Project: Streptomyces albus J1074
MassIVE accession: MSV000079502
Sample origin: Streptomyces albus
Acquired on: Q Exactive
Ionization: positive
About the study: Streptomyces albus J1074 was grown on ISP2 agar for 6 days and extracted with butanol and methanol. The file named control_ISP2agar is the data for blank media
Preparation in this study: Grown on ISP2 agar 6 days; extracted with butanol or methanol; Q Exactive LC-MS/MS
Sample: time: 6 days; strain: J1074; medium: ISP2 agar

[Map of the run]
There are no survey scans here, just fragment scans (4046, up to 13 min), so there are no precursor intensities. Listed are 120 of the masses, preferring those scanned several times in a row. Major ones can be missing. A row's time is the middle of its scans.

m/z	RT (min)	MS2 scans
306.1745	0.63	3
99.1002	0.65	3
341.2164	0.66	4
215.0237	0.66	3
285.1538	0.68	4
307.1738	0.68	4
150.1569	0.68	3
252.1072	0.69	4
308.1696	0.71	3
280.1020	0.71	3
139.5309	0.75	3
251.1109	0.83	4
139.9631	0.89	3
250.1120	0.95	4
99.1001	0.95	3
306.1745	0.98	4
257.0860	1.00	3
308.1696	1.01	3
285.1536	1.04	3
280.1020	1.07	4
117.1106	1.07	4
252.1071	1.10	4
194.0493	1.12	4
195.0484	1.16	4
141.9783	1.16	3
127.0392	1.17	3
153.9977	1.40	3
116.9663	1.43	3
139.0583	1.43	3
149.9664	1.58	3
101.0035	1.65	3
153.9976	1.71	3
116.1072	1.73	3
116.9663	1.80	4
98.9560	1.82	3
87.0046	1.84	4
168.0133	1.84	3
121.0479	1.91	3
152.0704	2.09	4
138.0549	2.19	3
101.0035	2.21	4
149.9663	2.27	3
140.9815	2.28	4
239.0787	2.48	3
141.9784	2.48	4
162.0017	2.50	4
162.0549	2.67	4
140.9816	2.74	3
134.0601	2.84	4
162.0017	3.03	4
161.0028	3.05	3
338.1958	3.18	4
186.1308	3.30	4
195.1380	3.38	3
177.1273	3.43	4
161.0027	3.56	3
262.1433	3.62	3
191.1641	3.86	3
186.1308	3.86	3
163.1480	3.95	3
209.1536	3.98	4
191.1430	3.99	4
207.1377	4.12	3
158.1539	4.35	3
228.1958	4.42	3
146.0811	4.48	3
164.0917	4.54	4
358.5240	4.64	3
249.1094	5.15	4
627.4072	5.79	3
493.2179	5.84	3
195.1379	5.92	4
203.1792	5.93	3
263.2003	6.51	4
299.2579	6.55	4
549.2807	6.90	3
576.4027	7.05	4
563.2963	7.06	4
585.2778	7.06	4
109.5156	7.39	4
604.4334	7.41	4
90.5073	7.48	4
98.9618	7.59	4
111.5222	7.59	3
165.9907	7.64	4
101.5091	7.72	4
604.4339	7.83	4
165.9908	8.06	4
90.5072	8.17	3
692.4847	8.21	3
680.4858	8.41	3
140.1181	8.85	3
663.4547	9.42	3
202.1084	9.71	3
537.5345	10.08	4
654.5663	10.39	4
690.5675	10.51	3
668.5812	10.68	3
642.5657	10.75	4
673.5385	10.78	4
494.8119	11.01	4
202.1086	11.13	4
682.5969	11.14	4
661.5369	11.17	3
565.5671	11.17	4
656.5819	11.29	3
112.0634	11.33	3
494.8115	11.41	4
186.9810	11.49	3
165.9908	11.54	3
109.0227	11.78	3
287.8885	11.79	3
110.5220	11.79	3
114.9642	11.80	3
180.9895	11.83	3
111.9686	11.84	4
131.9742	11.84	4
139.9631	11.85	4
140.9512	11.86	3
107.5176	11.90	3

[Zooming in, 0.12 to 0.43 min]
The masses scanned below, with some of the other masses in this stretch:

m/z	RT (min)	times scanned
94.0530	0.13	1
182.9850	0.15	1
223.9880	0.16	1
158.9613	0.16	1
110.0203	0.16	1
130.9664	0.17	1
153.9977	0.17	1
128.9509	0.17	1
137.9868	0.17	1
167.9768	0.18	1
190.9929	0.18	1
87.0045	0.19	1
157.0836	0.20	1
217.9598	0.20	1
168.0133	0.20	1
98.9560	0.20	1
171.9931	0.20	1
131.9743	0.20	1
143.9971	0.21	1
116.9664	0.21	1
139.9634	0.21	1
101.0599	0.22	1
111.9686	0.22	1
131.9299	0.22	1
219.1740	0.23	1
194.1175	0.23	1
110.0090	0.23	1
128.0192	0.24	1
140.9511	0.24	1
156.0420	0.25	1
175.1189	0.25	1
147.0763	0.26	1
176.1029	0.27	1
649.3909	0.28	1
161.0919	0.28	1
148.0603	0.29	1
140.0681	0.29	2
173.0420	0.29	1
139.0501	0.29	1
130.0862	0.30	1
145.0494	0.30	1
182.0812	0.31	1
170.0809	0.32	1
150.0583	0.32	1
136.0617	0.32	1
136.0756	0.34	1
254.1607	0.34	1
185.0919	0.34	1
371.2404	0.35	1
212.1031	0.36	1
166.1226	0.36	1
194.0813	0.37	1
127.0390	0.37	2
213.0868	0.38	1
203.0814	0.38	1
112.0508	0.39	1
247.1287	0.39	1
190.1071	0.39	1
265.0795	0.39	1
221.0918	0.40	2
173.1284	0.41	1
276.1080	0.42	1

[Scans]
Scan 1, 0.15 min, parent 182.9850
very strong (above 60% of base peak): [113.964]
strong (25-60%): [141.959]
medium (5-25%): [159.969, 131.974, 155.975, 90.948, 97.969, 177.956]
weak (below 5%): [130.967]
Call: Reads as inorganic or metal-containing ion. Estimated probability 0.80.

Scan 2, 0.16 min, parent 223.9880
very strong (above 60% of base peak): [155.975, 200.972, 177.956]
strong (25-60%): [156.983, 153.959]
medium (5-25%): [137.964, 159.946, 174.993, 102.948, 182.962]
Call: Reads as inorganic or metal-containing ion. Estimated probability 0.80.

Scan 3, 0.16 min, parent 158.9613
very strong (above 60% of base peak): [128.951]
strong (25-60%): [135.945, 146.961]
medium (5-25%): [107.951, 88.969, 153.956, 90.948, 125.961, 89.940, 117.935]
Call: Reads as salt cluster ion. Estimated probability 0.80.

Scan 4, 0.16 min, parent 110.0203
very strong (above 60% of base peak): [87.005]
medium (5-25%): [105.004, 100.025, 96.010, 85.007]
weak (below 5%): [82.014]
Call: Reads as inorganic or metal-containing ion. Estimated probability 0.92.

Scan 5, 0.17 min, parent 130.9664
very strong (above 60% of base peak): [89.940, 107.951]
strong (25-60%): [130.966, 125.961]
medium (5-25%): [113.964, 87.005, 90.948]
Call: Reads as inorganic or metal-containing ion. Estimated probability 0.80.

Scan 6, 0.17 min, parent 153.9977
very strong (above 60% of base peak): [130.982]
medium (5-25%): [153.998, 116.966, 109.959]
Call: Reads as inorganic or metal-containing ion. Estimated probability 0.80.

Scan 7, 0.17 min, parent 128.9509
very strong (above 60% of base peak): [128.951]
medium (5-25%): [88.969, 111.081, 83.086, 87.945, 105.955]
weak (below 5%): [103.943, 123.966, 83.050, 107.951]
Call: Unknown.

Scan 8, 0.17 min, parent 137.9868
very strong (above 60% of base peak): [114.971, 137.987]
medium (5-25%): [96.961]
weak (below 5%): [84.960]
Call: Reads as inorganic or metal-containing ion. Estimated probability 0.80.

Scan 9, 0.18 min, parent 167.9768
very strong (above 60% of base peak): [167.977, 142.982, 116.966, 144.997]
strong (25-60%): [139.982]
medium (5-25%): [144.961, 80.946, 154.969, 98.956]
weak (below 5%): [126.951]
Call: Reads as inorganic or metal-containing ion. Estimated probability 0.80.

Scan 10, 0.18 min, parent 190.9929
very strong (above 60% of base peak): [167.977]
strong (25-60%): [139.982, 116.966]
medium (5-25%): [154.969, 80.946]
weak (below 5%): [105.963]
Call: Reads as inorganic or metal-containing ion. Estimated probability 0.80.

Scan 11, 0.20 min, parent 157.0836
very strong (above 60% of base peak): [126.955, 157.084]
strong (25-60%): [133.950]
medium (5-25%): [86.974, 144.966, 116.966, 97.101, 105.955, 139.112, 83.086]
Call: Unknown.

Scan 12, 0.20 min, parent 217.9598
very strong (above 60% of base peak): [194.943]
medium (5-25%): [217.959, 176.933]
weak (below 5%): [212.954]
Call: Reads as inorganic or metal-containing ion. Estimated probability 0.80.

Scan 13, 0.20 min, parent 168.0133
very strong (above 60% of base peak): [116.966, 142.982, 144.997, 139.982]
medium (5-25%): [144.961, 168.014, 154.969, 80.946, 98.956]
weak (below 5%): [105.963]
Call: Reads as inorganic or metal-containing ion. Estimated probability 0.80.

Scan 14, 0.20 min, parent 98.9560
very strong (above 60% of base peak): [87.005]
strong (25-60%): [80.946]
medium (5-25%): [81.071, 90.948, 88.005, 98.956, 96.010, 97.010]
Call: Losses from the precursor: H2O to 80.946.

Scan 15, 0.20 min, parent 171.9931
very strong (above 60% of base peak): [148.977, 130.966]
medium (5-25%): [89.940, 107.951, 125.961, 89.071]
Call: Reads as inorganic or metal-containing ion. Estimated probability 0.80.

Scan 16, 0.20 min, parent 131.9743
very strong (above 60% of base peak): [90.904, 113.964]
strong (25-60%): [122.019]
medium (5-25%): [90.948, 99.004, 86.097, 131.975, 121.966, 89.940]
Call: Reads as inorganic or metal-containing ion. Estimated probability 0.80.

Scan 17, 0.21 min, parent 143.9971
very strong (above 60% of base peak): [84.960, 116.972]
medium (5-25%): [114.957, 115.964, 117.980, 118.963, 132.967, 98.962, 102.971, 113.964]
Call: Reads as inorganic or metal-containing ion. Estimated probability 0.80.

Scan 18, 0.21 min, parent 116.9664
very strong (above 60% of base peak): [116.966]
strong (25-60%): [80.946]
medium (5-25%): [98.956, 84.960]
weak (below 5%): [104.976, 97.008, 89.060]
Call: Reads as inorganic or metal-containing ion. Estimated probability 0.80.

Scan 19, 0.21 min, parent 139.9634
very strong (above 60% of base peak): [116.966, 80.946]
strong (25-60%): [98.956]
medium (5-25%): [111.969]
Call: Reads as inorganic or metal-containing ion. Estimated probability 0.80.

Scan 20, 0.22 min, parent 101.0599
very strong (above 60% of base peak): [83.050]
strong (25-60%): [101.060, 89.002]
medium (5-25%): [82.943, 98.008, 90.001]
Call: C5H9O2+; most likely C5H8O2 as [M+H]+. No structure assigned. Estimated probability 0.87.
Ranked candidates for C5H8O2 [M+H]+:
  14% Glutaraldehyde, O=CCCCC=O
  3% 3,3-Dimethylacrylic acid, CC(C)=CC(=O)O
  83% not listed
Fragment ions:
  m/z 83.050 C5H7O+
  m/z 101.060 precursor

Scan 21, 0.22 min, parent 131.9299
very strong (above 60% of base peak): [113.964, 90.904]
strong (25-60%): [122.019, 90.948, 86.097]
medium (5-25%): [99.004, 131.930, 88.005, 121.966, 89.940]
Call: Reads as iron adduct ion (FeC2H3NCl+). Estimated probability 0.97.

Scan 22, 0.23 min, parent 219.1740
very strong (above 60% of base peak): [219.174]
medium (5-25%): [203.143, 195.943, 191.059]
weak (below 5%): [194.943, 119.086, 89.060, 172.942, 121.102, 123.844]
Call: Tentatively 3,5-Di-tert-butyl-4-hydroxybenzyl alcohol, CC(C)(C)c1cc(CO)cc(C(C)(C)C)c1O (C15H24O2, [M+H-H2O]+).

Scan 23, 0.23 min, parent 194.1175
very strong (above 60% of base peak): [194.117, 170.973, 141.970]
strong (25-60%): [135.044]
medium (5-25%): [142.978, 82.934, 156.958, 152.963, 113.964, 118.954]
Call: Best ion formula, uncertain: C11H16NO2+. This spectrum alone may not be enough to confirm it. Some main peaks are unassigned, so the spectrum may be mixed.

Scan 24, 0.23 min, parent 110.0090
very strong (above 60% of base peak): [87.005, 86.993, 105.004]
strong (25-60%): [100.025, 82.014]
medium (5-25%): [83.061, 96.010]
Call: Reads as magnesium adduct ion (MgC3H4NO2+). Estimated probability 0.79.

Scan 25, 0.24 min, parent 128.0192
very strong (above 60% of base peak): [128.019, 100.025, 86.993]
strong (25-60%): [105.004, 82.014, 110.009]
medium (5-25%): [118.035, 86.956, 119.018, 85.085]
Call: Reads as magnesium adduct ion (MgC3H6NO3+). Estimated probability 0.73.

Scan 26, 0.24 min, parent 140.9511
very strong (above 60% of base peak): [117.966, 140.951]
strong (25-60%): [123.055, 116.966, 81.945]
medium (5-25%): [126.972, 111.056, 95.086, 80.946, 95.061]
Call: Reads as inorganic or metal-containing ion. Estimated probability 0.80.

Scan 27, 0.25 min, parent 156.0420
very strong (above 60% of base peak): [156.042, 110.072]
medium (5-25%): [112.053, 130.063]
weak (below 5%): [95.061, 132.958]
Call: Losses from the precursor: CO2 to 112.053.

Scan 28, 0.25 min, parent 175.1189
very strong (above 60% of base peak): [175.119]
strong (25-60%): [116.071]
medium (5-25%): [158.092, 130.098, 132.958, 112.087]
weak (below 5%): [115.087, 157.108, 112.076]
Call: [M+H]+ of C6H14N4O2, probably Arginine, NC(N)=NCCCC(N)C(=O)O. Estimated probability 0.79.
Ranked candidates for C6H14N4O2 [M+H]+:
  79% Arginine, NC(N)=NCCCC(N)C(=O)O
  21% not listed
Fragment ions:
  m/z 112.087 C5H10N3+
  m/z 115.087 C5H11N2O+
  m/z 116.071 C5H10NO2+
  m/z 130.098 C5H12N3O+
  m/z 157.108 C6H13N4O+
  m/z 158.092 C6H12N3O2+
  m/z 175.119 precursor

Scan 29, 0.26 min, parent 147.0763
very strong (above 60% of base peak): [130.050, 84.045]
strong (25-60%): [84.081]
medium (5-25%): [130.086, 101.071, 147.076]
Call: [M+H]+ of Glutamine (C5H10N2O3); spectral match. NC(=O)CCC(N)C(=O)O.
Fragment ions:
  m/z 84.045 C4H6NO+
  m/z 101.071 C4H9N2O+
  m/z 130.050 C5H8NO3+
  m/z 147.076 precursor

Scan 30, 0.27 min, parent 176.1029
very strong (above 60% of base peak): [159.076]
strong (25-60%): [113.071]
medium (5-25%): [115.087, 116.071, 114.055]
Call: [M+H]+ of Citrulline (C6H13N3O3); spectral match. N=C(O)NCCCC(N)C(=O)O.
Fragment ions:
  m/z 113.071 C5H9N2O+
  m/z 114.055 C5H8NO2+
  m/z 115.087 C5H11N2O+
  m/z 116.071 C5H10NO2+
  m/z 159.076 C6H11N2O3+

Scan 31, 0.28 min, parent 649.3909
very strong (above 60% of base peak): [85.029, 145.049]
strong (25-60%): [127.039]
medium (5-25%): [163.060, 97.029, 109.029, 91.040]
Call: Low-mass fragments fit 127.039 C6H7O3+, 109.029 C6H5O2+, 97.029 C5H5O2+, 91.040 C3H7O3+, 85.029 C4H5O2+. Formula candidates: C34H58NaO10+ 0.34.

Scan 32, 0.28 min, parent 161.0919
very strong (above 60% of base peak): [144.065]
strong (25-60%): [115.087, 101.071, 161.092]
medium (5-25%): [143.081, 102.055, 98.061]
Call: Tentatively 2-acetamido-4-aminobutanoic acid, CC(=O)NC(CCN)C(=O)O (C6H12N2O3, [M+H]+). Estimated probability 0.59.
Ranked candidates for C6H12N2O3 [M+H]+:
  59% 2-acetamido-4-aminobutanoic acid, CC(=O)NC(CCN)C(=O)O
  5% 4-Acetamido-2-aminobutanoic acid, CC(=O)NCCC(N)C(=O)O
  36% not listed
Fragment ions:
  m/z 98.061 C5H8NO+
  m/z 101.071 C4H9N2O+
  m/z 102.055 C4H8NO2+
  m/z 115.087 C5H11N2O+
  m/z 143.081 C6H11N2O2+
  m/z 144.065 C6H10NO3+
  m/z 161.092 precursor

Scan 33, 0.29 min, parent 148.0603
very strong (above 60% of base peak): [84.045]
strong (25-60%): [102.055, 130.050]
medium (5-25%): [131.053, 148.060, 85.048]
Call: [M+H]+, C5H9NO4, NC(CCC(=O)O)C(=O)O, glutamic acid [level 2].
Fragment ions:
  m/z 84.045 C4H6NO+
  m/z 102.055 C4H8NO2+
  m/z 130.050 C5H8NO3+
  m/z 148.060 precursor

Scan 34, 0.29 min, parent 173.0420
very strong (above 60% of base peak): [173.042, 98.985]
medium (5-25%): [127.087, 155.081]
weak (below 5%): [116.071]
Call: Unassigned.

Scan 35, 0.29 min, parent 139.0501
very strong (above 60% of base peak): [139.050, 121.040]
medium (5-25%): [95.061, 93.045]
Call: [M+H]+ of C6H6N2O2, probably Urocanic acid, O=C(O)C=Cc1cnc[nH]1. Estimated probability 0.81.
Ranked candidates for C6H6N2O2 [M+H]+:
  81% Urocanic acid, O=C(O)C=Cc1cnc[nH]1
  19% not listed
Fragment ions:
  m/z 93.045 C5H5N2+
  m/z 95.061 C5H7N2+
  m/z 121.040 C6H5N2O+
  m/z 139.050 precursor

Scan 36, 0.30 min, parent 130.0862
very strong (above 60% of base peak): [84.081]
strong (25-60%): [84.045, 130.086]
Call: Tentatively Pipecolic acid, O=C(O)C1CCCCN1 (C6H11NO2, [M+H]+). Estimated probability 0.70.
Ranked candidates for C6H11NO2 [M+H]+:
  70% Pipecolic acid, O=C(O)C1CCCCN1
  30% not listed
Fragment ions:
  m/z 84.045 C4H6NO+
  m/z 84.081 C5H10N+
  m/z 130.086 precursor

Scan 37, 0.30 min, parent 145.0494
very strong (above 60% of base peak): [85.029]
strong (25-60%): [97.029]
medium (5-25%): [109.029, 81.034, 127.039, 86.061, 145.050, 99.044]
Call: The ion is C6H9O4+. Estimated probability 1.00.
Fragment ions:
  m/z 81.034 C5H5O+
  m/z 85.029 C4H5O2+
  m/z 97.029 C5H5O2+
  m/z 99.044 C5H7O2+
  m/z 109.029 C6H5O2+
  m/z 127.039 C6H7O3+
  m/z 145.050 precursor

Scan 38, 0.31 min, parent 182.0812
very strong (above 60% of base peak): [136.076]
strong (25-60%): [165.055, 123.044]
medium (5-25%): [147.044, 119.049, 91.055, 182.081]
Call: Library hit: Tyrosine; C9H11NO3; [M+H]+; NC(Cc1ccc(O)cc1)C(=O)O.
Fragment ions:
  m/z 91.055 C7H7+
  m/z 119.049 C8H7O+
  m/z 123.044 C7H7O2+
  m/z 136.076 C8H10NO+
  m/z 147.044 C9H7O2+
  m/z 165.055 C9H9O3+
  m/z 182.081 precursor

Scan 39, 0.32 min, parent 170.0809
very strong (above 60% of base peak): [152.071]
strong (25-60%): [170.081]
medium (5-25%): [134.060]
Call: C8H12NO3+; most likely C8H11NO3 as [M+H]+. No structure assigned. Estimated probability 0.97.
Ranked candidates for C8H11NO3 [M+H]+:
  48% pyridoxine, Cc1ncc(CO)c(CO)c1O
  52% not listed
Fragment ions:
  m/z 134.060 C8H8NO+
  m/z 152.071 C8H10NO2+
  m/z 170.081 precursor

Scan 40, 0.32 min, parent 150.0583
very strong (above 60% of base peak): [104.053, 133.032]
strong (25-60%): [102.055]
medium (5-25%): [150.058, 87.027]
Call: Best structure, with high confidence: Methionine, CSCCC(N)C(=O)O (C5H11NO2S, [M+H]+). Estimated probability 0.91.
Ranked candidates for C5H11NO2S [M+H]+:
  91% Methionine, CSCCC(N)C(=O)O
  9% not listed
Fragment ions:
  m/z 87.027 C4H7S+
  m/z 102.055 C4H8NO2+
  m/z 104.053 C4H10NS+
  m/z 133.032 C5H9O2S+
  m/z 150.058 precursor

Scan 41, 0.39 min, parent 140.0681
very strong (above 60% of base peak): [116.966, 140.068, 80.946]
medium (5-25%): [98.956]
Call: Reads as inorganic or metal-containing ion. Estimated probability 0.80.

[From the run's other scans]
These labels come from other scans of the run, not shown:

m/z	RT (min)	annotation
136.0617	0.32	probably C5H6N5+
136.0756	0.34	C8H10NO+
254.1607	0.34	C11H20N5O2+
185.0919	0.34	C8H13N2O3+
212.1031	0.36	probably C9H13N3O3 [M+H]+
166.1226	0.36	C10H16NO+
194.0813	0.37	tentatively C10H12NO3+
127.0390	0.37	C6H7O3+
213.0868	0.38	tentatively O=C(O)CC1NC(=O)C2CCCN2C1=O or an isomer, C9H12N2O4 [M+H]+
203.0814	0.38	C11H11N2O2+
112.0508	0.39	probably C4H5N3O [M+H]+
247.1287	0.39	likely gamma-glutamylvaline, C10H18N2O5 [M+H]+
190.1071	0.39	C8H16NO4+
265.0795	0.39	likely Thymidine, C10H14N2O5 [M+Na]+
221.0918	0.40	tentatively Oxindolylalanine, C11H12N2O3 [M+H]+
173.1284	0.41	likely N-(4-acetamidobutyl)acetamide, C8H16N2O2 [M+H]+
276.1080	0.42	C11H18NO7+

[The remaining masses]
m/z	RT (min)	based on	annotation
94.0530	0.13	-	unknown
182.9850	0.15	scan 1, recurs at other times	probably an inorganic or metal-containing ion (perhaps background, or a peak's tail)
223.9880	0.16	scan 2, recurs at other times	probably an inorganic or metal-containing ion (perhaps background, or a peak's tail)
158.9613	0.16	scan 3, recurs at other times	probably a salt cluster ion (perhaps background, or a peak's tail)
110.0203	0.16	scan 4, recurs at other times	probably an inorganic or metal-containing ion (perhaps background, or a peak's tail)
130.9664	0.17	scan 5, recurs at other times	probably an inorganic or metal-containing ion (perhaps background, or a peak's tail)
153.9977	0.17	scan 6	probably an inorganic or metal-containing ion
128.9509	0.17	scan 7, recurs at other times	unknown (perhaps background, or a peak's tail)
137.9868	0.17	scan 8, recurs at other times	probably an inorganic or metal-containing ion (perhaps background, or a peak's tail)
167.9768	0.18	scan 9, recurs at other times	probably an inorganic or metal-containing ion (perhaps background, or a peak's tail)
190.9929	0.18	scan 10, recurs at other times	probably an inorganic or metal-containing ion (perhaps background, or a peak's tail)
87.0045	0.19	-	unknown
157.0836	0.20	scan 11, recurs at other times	unknown (perhaps background, or a peak's tail)
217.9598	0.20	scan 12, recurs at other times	probably an inorganic or metal-containing ion (perhaps background, or a peak's tail)
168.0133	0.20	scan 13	probably an inorganic or metal-containing ion
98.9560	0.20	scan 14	unknown
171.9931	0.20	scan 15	probably an inorganic or metal-containing ion
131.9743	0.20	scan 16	probably an inorganic or metal-containing ion
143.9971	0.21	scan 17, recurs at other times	probably an inorganic or metal-containing ion (perhaps background, or a peak's tail)
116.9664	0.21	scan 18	probably an inorganic or metal-containing ion
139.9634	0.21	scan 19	probably an inorganic or metal-containing ion
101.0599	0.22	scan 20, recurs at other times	probably C5H8O2 [M+H]+ (perhaps background, or a peak's tail)
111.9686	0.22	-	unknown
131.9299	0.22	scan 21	probably an iron adduct ion
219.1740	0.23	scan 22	tentatively 3,5-Di-tert-butyl-4-hydroxybenzyl alcohol, C15H24O2 [M+H-H2O]+, usually a lab contaminant
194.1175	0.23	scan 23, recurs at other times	tentatively C11H16NO2+ (the spectrum may be mixed) (perhaps background, or a peak's tail)
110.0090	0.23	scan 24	probably a magnesium adduct ion
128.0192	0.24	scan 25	probably a magnesium adduct ion
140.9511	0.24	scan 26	probably an inorganic or metal-containing ion
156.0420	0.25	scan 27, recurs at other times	unknown (perhaps background, or a peak's tail)
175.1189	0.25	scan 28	likely Arginine, C6H14N4O2 [M+H]+
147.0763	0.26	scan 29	putatively Glutamine, C5H10N2O3 [M+H]+
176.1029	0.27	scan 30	putatively Citrulline, C6H13N3O3 [M+H]+
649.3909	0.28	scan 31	unknown
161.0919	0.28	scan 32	tentatively 2-acetamido-4-aminobutanoic acid, C6H12N2O3 [M+H]+
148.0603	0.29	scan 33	putatively glutamic acid, C5H9NO4 [M+H]+
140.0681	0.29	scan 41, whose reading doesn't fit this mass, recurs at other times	unknown (perhaps background, or a peak's tail)
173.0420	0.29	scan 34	unknown
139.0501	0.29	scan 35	likely Urocanic acid, C6H6N2O2 [M+H]+
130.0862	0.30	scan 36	tentatively Pipecolic acid, C6H11NO2 [M+H]+
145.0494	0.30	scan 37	C6H9O4+
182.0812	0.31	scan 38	putatively Tyrosine, C9H11NO3 [M+H]+
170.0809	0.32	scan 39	probably C8H11NO3 [M+H]+
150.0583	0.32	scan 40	Methionine, C5H11NO2S [M+H]+
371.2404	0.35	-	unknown